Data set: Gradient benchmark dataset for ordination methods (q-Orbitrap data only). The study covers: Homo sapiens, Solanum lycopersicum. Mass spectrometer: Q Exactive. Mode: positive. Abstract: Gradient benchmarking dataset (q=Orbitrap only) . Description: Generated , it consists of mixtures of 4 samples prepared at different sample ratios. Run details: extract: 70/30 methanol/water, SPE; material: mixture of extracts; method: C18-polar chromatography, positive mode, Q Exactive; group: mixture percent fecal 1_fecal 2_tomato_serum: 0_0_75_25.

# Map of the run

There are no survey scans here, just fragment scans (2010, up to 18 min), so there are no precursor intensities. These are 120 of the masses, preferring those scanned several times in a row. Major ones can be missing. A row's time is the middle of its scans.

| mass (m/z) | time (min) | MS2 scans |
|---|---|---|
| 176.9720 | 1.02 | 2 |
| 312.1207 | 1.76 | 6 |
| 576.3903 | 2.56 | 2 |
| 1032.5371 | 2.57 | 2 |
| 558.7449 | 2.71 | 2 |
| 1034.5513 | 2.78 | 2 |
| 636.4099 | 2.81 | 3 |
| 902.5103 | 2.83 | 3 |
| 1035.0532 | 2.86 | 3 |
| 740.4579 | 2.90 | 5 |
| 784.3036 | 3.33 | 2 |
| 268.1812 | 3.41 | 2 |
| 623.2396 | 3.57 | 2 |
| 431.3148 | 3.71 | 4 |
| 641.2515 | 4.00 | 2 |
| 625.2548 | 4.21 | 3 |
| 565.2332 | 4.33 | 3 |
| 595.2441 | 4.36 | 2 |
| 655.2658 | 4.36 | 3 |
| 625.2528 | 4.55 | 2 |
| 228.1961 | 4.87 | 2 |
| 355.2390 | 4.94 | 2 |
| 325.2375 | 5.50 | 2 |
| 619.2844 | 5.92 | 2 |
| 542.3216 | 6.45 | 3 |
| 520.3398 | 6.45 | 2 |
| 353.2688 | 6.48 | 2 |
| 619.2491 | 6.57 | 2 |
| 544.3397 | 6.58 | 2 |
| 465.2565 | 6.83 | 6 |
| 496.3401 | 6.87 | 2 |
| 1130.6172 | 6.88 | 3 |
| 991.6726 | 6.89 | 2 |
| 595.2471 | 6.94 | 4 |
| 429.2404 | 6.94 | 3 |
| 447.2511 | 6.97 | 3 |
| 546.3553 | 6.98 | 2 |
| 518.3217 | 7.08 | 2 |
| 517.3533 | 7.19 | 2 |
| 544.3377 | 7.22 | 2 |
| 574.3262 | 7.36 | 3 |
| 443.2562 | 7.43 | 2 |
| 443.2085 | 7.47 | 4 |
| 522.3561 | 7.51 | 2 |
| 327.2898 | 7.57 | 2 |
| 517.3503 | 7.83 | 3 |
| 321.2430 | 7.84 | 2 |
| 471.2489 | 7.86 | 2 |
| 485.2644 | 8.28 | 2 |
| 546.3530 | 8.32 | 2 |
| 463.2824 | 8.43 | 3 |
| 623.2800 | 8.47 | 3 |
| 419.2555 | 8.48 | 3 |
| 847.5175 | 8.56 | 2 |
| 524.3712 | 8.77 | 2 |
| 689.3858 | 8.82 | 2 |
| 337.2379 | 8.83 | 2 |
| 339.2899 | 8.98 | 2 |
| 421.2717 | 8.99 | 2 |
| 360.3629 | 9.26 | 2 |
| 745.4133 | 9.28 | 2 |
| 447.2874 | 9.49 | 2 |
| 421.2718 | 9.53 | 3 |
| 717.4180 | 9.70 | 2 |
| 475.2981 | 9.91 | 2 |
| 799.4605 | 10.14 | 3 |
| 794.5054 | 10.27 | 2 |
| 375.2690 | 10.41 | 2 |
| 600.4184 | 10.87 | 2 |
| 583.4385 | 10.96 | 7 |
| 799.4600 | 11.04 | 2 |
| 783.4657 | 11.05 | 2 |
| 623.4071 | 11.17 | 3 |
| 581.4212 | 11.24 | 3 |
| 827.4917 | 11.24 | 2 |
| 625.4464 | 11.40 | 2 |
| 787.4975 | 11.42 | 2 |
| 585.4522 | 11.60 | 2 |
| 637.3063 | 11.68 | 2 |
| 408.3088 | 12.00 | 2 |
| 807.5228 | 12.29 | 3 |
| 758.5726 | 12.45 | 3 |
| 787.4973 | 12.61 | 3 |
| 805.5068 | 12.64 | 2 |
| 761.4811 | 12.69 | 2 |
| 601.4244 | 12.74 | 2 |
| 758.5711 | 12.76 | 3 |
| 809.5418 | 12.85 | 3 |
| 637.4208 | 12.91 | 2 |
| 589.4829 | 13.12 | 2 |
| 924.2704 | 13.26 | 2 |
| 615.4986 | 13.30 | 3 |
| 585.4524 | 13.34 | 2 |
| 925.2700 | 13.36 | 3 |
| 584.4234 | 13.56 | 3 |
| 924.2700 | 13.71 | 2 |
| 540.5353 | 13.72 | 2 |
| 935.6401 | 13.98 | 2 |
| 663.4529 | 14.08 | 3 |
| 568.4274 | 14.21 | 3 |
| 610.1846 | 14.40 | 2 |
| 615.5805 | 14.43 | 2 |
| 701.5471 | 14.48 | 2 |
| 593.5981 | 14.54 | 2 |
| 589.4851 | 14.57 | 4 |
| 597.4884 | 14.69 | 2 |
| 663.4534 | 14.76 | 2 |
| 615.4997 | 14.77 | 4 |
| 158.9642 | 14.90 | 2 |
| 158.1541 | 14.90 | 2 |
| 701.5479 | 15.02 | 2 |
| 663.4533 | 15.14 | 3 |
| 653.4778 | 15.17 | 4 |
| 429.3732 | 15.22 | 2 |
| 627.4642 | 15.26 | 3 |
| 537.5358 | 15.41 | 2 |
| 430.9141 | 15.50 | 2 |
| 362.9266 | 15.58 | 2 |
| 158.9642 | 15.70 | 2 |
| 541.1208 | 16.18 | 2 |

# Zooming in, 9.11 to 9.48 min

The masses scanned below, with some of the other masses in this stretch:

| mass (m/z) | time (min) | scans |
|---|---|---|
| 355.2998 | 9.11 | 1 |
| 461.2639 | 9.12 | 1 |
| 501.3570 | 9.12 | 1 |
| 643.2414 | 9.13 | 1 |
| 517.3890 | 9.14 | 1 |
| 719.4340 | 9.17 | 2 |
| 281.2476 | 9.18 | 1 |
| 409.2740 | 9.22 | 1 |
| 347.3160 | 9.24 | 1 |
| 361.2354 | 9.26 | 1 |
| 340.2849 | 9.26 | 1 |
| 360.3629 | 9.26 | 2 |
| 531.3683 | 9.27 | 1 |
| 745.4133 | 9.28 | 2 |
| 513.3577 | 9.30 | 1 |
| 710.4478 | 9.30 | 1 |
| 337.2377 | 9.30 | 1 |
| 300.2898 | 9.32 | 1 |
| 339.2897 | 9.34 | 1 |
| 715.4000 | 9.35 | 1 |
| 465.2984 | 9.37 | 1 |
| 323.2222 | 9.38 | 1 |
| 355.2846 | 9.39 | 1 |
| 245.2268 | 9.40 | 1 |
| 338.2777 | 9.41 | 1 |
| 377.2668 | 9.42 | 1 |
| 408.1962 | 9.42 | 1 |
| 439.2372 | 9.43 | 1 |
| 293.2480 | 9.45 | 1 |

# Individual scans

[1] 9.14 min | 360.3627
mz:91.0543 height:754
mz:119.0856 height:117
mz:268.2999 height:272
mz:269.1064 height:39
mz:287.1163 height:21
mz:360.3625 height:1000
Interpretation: Cetalkonium, CCCCCCCCCCCCCCCC[N+](C)(C)Cc1ccccc1 or a close isomer (C25H46N, [M]+). (p = 0.97).
Assigned peaks:
- 360.3625 = C25H46N+ (precursor)
- 268.2999 = C18H38N+
- 119.0856 = C9H11+
- 91.0543 = C7H7+

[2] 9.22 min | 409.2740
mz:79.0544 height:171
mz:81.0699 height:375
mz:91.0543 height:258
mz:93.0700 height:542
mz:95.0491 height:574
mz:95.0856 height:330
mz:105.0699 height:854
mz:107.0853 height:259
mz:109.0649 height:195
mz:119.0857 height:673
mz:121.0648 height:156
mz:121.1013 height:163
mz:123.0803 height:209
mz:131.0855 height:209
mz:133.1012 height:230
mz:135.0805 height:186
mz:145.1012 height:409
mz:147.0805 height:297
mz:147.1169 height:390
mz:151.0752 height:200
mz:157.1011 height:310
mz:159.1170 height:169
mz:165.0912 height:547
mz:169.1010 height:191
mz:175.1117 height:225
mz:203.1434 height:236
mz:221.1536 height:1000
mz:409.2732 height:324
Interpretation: Composition C27H37O3+; not identified further. (p = 0.99). Likely class: Prenol lipids.
Assigned peaks:
- 409.2732 = C27H37O3+ (precursor)
- 221.1536 = C14H21O2+
- 203.1434 = C14H19O+
- 175.1117 = C12H15O+
- 169.1010 = C13H13+
- 165.0912 = C10H13O2+
- 159.1170 = C12H15+
- 157.1011 = C12H13+
- 151.0752 = C9H11O2+
- 147.1169 = C11H15+
- 147.0805 = C10H11O+
- 145.1012 = C11H13+
- 135.0805 = C9H11O+
- 133.1012 = C10H13+
- 131.0855 = C10H11+
- 123.0803 = C8H11O+
- 121.0648 = C8H9O+
- 119.0857 = C9H11+
- 109.0649 = C7H9O+
- 107.0853 = C8H11+
- 105.0699 = C8H9+
- 95.0856 = C7H11+
- 95.0491 = C6H7O+
- 93.0700 = C7H9+
- 91.0543 = C7H7+
- 81.0699 = C6H9+
- 79.0544 = C6H7+

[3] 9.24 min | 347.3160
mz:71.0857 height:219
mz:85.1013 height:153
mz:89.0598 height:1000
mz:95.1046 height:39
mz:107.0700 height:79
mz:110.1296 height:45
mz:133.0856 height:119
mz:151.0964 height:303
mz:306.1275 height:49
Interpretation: Tentatively 2-[2-(2-tetradecoxyethoxy)ethoxy]ethanol, CCCCCCCCCCCCCCOCCOCCOCCO or a related isomer (C20H42O4, [M+H]+). (p = 0.52).
Possible structures for C20H42O4 [M+H]+ (probability):
- 2-[2-(2-tetradecoxyethoxy)ethoxy]ethanol, CCCCCCCCCCCCCCOCCOCCOCCO, p=0.41
- none of these, p=0.59
Assigned peaks:
- 151.0964 = C6H15O4+
- 107.0700 = C4H11O3+
- 85.1013 = C6H13+
- 71.0857 = C5H11+

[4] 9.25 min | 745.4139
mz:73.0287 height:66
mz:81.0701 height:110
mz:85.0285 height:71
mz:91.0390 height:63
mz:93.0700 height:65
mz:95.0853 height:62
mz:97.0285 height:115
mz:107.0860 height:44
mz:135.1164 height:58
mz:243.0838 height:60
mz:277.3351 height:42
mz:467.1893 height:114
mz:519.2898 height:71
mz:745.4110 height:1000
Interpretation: Ion formula probably C39H62NaO12+. (p = 0.56).
Assigned peaks:
- 745.4110 = C39H62NaO12+ (precursor)
- 467.1893 = C21H32NaO10+
- 243.0838 = C9H16NaO6+
- 135.1164 = C10H15+
- 107.0860 = C8H11+
- 97.0285 = C5H5O2+
- 95.0853 = C7H11+
- 93.0700 = C7H9+
- 91.0390 = C3H7O3+
- 85.0285 = C4H5O2+
- 81.0701 = C6H9+
- 73.0287 = C3H5O2+

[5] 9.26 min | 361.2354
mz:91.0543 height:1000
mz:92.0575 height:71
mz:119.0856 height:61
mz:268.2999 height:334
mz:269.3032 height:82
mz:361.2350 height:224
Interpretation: Ion formula probably C20H34NaO4+. This ion alone may not settle the call. (p = 0.83).
Assigned peaks:
- 361.2350 = C20H34NaO4+ (precursor)
- 119.0856 = C9H11+
- 91.0543 = C7H7+

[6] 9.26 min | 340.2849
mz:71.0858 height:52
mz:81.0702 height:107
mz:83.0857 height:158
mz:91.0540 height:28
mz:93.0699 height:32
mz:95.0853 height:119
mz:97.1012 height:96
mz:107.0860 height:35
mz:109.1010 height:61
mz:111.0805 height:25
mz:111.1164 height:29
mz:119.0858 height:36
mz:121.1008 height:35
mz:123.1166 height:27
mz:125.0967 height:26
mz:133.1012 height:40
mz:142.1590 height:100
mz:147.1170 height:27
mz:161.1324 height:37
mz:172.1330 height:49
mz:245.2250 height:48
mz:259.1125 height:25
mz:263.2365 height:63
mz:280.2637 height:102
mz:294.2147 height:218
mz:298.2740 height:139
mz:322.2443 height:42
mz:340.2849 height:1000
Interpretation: Ion formula probably C20H38NO3+. (p = 0.79).
Assigned peaks:
- 340.2849 = C20H38NO3+ (precursor)
- 298.2740 = C18H36NO2+
- 280.2637 = C18H34NO+
- 263.2365 = C18H31O+
- 172.1330 = C9H18NO2+
- 161.1324 = C12H17+
- 147.1170 = C11H15+
- 142.1590 = C9H20N+
- 133.1012 = C10H13+
- 125.0967 = C8H13O+
- 123.1166 = C9H15+
- 119.0858 = C9H11+
- 111.1164 = C8H15+
- 111.0805 = C7H11O+
- 109.1010 = C8H13+
- 107.0860 = C8H11+
- 97.1012 = C7H13+
- 95.0853 = C7H11+
- 93.0699 = C7H9+
- 91.0540 = C7H7+
- 83.0857 = C6H11+
- 81.0702 = C6H9+
- 71.0858 = C5H11+

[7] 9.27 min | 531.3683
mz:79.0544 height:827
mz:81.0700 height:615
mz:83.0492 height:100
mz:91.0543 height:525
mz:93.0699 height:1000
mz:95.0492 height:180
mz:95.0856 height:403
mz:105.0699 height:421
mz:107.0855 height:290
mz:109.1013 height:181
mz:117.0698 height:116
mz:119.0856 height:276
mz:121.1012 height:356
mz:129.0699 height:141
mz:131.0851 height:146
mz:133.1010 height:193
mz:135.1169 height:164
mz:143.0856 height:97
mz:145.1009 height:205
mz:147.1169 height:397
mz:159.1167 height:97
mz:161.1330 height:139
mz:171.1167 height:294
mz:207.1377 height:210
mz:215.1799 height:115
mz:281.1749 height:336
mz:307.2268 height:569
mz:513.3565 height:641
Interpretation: Composition C32H51O6+; not identified further. (p = 0.94).
Assigned peaks:
- 513.3565 = C32H49O5+
- 307.2268 = C19H31O3+
- 281.1749 = C16H25O4+
- 215.1799 = C16H23+
- 207.1377 = C13H19O2+
- 171.1167 = C13H15+
- 161.1330 = C12H17+
- 159.1167 = C12H15+
- 147.1169 = C11H15+
- 145.1009 = C11H13+
- 143.0856 = C11H11+
- 135.1169 = C10H15+
- 133.1010 = C10H13+
- 131.0851 = C10H11+
- 129.0699 = C10H9+
- 119.0856 = C9H11+
- 117.0698 = C9H9+
- 109.1013 = C8H13+
- 107.0855 = C8H11+
- 105.0699 = C8H9+
- 95.0856 = C7H11+
- 95.0492 = C6H7O+
- 93.0699 = C7H9+
- 91.0543 = C7H7+
- 83.0492 = C5H7O+
- 81.0700 = C6H9+
- 79.0544 = C6H7+

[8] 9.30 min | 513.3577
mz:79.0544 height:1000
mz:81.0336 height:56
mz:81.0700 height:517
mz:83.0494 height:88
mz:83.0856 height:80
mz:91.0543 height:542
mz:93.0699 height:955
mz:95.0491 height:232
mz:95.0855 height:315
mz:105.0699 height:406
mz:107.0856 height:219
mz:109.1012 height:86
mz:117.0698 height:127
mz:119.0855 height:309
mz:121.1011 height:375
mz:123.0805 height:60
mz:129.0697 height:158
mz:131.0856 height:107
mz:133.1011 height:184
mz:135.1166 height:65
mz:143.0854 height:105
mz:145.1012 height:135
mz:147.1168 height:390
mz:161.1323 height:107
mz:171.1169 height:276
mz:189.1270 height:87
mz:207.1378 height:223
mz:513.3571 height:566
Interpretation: Composition C32H49O5+; not identified further. (p = 0.99).
Assigned peaks:
- 513.3571 = C32H49O5+ (precursor)
- 207.1378 = C13H19O2+
- 189.1270 = C13H17O+
- 171.1169 = C13H15+
- 161.1323 = C12H17+
- 147.1168 = C11H15+
- 145.1012 = C11H13+
- 143.0854 = C11H11+
- 135.1166 = C10H15+
- 133.1011 = C10H13+
- 131.0856 = C10H11+
- 129.0697 = C10H9+
- 123.0805 = C8H11O+
- 119.0855 = C9H11+
- 117.0698 = C9H9+
- 109.1012 = C8H13+
- 107.0856 = C8H11+
- 105.0699 = C8H9+
- 95.0855 = C7H11+
- 95.0491 = C6H7O+
- 93.0699 = C7H9+
- 91.0543 = C7H7+
- 83.0856 = C6H11+
- 83.0494 = C5H7O+
- 81.0700 = C6H9+
- 81.0336 = C5H5O+
- 79.0544 = C6H7+

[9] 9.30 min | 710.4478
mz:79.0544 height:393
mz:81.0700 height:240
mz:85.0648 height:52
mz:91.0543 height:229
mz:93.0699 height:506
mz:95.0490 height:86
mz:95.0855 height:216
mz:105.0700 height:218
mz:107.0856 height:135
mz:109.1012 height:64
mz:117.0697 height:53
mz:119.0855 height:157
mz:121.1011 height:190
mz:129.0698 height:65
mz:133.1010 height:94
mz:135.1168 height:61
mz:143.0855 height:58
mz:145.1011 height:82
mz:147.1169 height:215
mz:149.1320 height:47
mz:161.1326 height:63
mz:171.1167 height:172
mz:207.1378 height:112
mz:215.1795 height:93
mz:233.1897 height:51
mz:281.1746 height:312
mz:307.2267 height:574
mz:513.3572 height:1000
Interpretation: Ion C38H64NO11+, likely [M+NH4]+ of C38H60O11; structure open. (p = 0.75).
Assigned peaks:
- 513.3572 = C32H49O5+
- 307.2267 = C19H31O3+
- 281.1746 = C16H25O4+
- 233.1897 = C16H25O+
- 215.1795 = C16H23+
- 207.1378 = C13H19O2+
- 171.1167 = C13H15+
- 161.1326 = C12H17+
- 149.1320 = C11H17+
- 147.1169 = C11H15+
- 145.1011 = C11H13+
- 143.0855 = C11H11+
- 135.1168 = C10H15+
- 133.1010 = C10H13+
- 129.0698 = C10H9+
- 119.0855 = C9H11+
- 117.0697 = C9H9+
- 109.1012 = C8H13+
- 107.0856 = C8H11+
- 105.0700 = C8H9+
- 95.0855 = C7H11+
- 95.0490 = C6H7O+
- 93.0699 = C7H9+
- 91.0543 = C7H7+
- 85.0648 = C5H9O+
- 81.0700 = C6H9+
- 79.0544 = C6H7+

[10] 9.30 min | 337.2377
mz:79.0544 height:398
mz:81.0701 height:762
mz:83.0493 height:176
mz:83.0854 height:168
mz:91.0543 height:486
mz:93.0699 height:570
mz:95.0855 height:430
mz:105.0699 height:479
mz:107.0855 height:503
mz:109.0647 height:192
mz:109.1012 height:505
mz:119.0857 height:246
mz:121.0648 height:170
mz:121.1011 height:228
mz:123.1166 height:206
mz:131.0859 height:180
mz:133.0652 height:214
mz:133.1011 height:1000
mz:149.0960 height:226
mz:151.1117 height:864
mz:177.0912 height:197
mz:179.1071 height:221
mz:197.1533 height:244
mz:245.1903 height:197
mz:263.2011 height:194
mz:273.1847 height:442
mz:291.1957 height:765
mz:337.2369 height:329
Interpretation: Composition C20H33O4+; not identified further. (p = 1.00).
Assigned peaks:
- 337.2369 = C20H33O4+ (precursor)
- 291.1957 = C18H27O3+
- 273.1847 = C18H25O2+
- 263.2011 = C17H27O2+
- 245.1903 = C17H25O+
- 197.1533 = C12H21O2+
- 179.1071 = C11H15O2+
- 177.0912 = C11H13O2+
- 151.1117 = C10H15O+
- 149.0960 = C10H13O+
- 133.1011 = C10H13+
- 133.0652 = C9H9O+
- 131.0859 = C10H11+
- 123.1166 = C9H15+
- 121.0648 = C8H9O+
- 119.0857 = C9H11+
- 109.1012 = C8H13+
- 109.0647 = C7H9O+
- 107.0855 = C8H11+
- 105.0699 = C8H9+
- 95.0855 = C7H11+
- 93.0699 = C7H9+
- 91.0543 = C7H7+
- 83.0854 = C6H11+
- 83.0493 = C5H7O+
- 81.0701 = C6H9+
- 79.0544 = C6H7+

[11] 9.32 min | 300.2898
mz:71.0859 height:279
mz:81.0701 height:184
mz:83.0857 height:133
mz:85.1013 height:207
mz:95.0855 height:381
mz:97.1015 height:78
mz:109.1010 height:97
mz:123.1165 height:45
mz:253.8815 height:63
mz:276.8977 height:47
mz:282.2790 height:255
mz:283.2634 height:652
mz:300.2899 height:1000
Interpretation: [M+H]+ of C18H37NO2; probably Palmitoylethanolamide, CCCCCCCCCCCCCCCC(=O)NCCO or a near isomer. (p = 0.90).
Possible structures for C18H37NO2 [M+H]+ (probability):
- Palmitoylethanolamide, CCCCCCCCCCCCCCCC(=O)NCCO, p=0.37
- 2-aminoethyl hexadecanoate, CCCCCCCCCCCCCCCC(=O)OCCN, p=0.04
- none of these, p=0.59
Assigned peaks:
- 300.2899 = C18H38NO2+ (precursor)
- 283.2634 = C18H35O2+
- 282.2790 = C18H36NO+
- 123.1165 = C9H15+
- 109.1010 = C8H13+
- 97.1015 = C7H13+
- 95.0855 = C7H11+
- 85.1013 = C6H13+
- 83.0857 = C6H11+
- 81.0701 = C6H9+
- 71.0859 = C5H11+

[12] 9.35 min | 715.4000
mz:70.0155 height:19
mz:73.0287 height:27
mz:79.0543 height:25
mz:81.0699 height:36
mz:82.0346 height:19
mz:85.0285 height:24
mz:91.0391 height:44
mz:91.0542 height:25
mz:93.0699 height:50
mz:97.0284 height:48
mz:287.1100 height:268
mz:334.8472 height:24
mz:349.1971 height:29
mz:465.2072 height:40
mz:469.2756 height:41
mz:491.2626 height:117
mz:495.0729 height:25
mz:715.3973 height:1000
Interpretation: Low-mass fragments fit 97.0284 C5H5O2+, 93.0699 C7H9+, 91.0542 C7H7+, 91.0391 C3H7O3+, 85.0285 C4H5O2+, 81.0699 C6H9+, 79.0543 C6H7+, 73.0287 C3H5O2+.

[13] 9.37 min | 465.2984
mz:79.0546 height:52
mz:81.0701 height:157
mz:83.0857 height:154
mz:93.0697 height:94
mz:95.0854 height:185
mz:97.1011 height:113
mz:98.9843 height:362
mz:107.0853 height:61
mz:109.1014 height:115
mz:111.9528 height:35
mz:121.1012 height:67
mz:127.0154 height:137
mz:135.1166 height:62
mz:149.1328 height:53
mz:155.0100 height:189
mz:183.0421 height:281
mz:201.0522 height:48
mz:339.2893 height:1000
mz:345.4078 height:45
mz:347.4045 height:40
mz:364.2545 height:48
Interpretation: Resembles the [M+H]+ spectrum of LPA 18:1 (m/z 437.2663); the precursor differs by +C2H4. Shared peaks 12, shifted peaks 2. Formula C23H45O7P, [M+H]+. The scaffold is a hypothesis.
Assigned peaks:
- 339.2893 = C21H39O3+
- 201.0522 = C5H14O6P+
- 183.0421 = C5H12O5P+
- 155.0100 = C3H8O5P+
- 149.1328 = C11H17+
- 135.1166 = C10H15+
- 127.0154 = C2H8O4P+
- 109.1014 = C8H13+
- 107.0853 = C8H11+
- 98.9843 = H4O4P+
- 97.1011 = C7H13+
- 95.0854 = C7H11+
- 93.0697 = C7H9+
- 83.0857 = C6H11+
- 81.0701 = C6H9+

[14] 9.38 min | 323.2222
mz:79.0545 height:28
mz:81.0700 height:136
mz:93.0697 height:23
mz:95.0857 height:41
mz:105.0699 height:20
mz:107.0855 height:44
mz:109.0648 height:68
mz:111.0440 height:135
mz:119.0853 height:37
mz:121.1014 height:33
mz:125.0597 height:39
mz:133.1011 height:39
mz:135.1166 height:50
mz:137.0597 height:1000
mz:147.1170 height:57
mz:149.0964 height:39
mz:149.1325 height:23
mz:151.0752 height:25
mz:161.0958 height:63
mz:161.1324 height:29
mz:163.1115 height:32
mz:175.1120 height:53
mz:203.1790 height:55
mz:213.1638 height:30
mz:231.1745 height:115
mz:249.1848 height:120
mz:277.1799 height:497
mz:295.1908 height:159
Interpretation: Composition C19H31O4+; not identified further. (p = 0.99).
Assigned peaks:
- 295.1908 = C17H27O4+
- 277.1799 = C17H25O3+
- 249.1848 = C16H25O2+
- 231.1745 = C16H23O+
- 203.1790 = C15H23+
- 175.1120 = C12H15O+
- 161.0958 = C11H13O+
- 147.1170 = C11H15+
- 137.0597 = C8H9O2+
- 135.1166 = C10H15+
- 111.0440 = C6H7O2+
- 109.0648 = C7H9O+
- 107.0855 = C8H11+
- 95.0857 = C7H11+
- 81.0700 = C6H9+

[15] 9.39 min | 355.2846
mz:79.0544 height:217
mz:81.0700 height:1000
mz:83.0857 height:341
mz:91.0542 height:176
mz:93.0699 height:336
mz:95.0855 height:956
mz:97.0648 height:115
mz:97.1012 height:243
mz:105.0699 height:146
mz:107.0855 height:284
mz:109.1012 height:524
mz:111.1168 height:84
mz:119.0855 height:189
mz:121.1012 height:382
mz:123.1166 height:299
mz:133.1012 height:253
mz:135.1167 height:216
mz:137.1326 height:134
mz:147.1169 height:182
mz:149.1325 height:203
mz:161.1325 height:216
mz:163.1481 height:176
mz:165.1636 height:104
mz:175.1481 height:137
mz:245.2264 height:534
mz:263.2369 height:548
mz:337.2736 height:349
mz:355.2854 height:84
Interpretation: Ion C21H39O4+, likely [M+H]+ of C21H38O4; structure open. (p = 0.95).
Assigned peaks:
- 355.2854 = C21H39O4+ (precursor)
- 337.2736 = C21H37O3+
- 263.2369 = C18H31O+
- 245.2264 = C18H29+
- 175.1481 = C13H19+
- 165.1636 = C12H21+
- 163.1481 = C12H19+
- 161.1325 = C12H17+
- 149.1325 = C11H17+
- 147.1169 = C11H15+
- 137.1326 = C10H17+
- 135.1167 = C10H15+
- 133.1012 = C10H13+
- 123.1166 = C9H15+
- 119.0855 = C9H11+
- 111.1168 = C8H15+
- 109.1012 = C8H13+
- 107.0855 = C8H11+
- 105.0699 = C8H9+
- 97.1012 = C7H13+
- 97.0648 = C6H9O+
- 95.0855 = C7H11+
- 93.0699 = C7H9+
- 91.0542 = C7H7+
- 83.0857 = C6H11+
- 81.0700 = C6H9+
- 79.0544 = C6H7+

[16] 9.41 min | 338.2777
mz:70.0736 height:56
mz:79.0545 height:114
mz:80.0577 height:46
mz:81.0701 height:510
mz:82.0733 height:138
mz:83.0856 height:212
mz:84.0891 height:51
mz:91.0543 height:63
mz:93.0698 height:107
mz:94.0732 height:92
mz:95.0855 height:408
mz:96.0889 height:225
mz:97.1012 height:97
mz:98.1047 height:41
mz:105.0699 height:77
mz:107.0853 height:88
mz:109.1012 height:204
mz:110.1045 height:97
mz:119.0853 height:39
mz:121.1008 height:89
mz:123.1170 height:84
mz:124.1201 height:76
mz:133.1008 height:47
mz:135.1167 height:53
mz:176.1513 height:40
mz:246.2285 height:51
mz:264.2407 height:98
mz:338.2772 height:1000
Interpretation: A weak lead: MG 18:2, C21H38O4, [M+H-H2O]+. What was isolated is the M+1 isotope of that ion. (p = 0.54)

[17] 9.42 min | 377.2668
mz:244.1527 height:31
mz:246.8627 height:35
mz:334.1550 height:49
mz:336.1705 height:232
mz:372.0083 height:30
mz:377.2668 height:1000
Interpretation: Elutes with scan 15, and together they fit one molecule, C21H38O4, as [M+H]+ there and [M+Na]+ here. That would make the ion C21H38NaO4+.

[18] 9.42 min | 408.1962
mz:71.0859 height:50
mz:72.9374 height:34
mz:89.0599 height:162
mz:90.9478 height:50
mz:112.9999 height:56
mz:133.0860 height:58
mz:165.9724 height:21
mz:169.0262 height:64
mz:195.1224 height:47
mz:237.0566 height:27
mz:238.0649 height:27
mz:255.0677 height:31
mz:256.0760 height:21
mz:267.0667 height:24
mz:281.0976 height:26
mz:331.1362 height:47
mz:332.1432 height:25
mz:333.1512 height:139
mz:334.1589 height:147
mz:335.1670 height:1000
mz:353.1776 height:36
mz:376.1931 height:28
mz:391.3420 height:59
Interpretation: Low-mass fragments fit 133.0860 C6H13O3+, 89.0599 C4H9O2+.

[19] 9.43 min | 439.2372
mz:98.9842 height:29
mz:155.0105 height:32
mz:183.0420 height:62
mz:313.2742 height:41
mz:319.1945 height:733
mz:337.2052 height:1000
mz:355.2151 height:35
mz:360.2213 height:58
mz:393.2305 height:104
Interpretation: Losses from the precursor: CH2O2 to 393.2305. Formula candidates: C23H36ClN2O4+ 0.10.

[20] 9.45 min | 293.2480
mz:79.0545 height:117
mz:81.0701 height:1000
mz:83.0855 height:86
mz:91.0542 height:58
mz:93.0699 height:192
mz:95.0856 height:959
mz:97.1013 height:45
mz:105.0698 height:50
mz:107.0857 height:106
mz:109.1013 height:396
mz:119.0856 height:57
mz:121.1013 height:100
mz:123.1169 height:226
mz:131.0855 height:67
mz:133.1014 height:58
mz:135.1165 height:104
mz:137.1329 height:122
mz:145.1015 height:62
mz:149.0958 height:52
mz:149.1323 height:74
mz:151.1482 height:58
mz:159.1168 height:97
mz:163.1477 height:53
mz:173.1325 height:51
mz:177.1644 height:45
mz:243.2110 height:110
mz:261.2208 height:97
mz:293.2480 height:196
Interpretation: Ion C19H33O2+, likely [M+H]+ of C19H32O2; structure open. (p = 0.93).
Assigned peaks:
- 293.2480 = C19H33O2+ (precursor)
- 261.2208 = C18H29O+
- 243.2110 = C18H27+
- 177.1644 = C13H21+
- 163.1477 = C12H19+
- 159.1168 = C12H15+
- 151.1482 = C11H19+
- 149.1323 = C11H17+
- 149.0958 = C10H13O+
- 145.1015 = C11H13+
- 137.1329 = C10H17+
- 135.1165 = C10H15+
- 133.1014 = C10H13+
- 131.0855 = C10H11+
- 123.1169 = C9H15+
- 119.0856 = C9H11+
- 109.1013 = C8H13+
- 107.0857 = C8H11+
- 105.0698 = C8H9+
- 97.1013 = C7H13+
- 95.0856 = C7H11+
- 93.0699 = C7H9+
- 91.0542 = C7H7+
- 83.0855 = C6H11+
- 81.0701 = C6H9+
- 79.0545 = C6H7+

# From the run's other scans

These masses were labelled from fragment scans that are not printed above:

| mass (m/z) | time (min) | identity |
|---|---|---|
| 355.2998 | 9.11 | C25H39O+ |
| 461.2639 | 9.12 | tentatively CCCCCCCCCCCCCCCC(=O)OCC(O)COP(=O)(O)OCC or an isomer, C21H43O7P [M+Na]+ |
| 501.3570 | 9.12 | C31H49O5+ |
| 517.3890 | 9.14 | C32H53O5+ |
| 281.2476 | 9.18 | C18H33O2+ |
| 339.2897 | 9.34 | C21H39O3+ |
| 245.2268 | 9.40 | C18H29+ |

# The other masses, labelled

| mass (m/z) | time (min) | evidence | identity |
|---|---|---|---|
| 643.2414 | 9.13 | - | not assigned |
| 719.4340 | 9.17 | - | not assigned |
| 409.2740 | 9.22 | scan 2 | C27H37O3+ |
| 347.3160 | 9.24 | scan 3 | tentatively 2-[2-(2-tetradecoxyethoxy)ethoxy]ethanol or an isomer, C20H42O4 [M+H]+, usually a lab contaminant |
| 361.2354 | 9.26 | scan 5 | tentatively C20H34NaO4+ |
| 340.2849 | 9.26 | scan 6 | tentatively C20H38NO3+ |
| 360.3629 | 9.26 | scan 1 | Cetalkonium or an isomer, C25H46N [M]+, usually a lab contaminant |
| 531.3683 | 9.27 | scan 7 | C32H51O6+ |
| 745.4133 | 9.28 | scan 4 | tentatively C39H62NaO12+ |
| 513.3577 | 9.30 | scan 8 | C32H49O5+ |
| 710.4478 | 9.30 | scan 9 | probably C38H60O11 [M+NH4]+ |
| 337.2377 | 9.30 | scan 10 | C20H33O4+ |
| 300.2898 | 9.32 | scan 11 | likely Palmitoylethanolamide or an isomer, C18H37NO2 [M+H]+ |
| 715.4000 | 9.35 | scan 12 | not assigned |
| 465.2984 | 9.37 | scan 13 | probably C23H45O7P [M+H]+ |
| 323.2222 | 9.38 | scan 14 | C19H31O4+ |
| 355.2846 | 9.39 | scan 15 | probably C21H38O4 [M+H]+ |
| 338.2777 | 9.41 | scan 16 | perhaps an isotope peak of C21H37O3+ |
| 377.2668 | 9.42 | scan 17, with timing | probably [M+Na]+ of the molecule that gives 355.2846 (C21H38O4) |
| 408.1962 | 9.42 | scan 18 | not assigned |
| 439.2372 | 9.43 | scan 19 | not assigned |
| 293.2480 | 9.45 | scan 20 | probably C19H32O2 [M+H]+ |

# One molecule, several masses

- At 9.39 min, 2 masses probably come from one molecule, C21H38O4: 355.2846 [M+H]+ and 377.2668 [M+Na]+.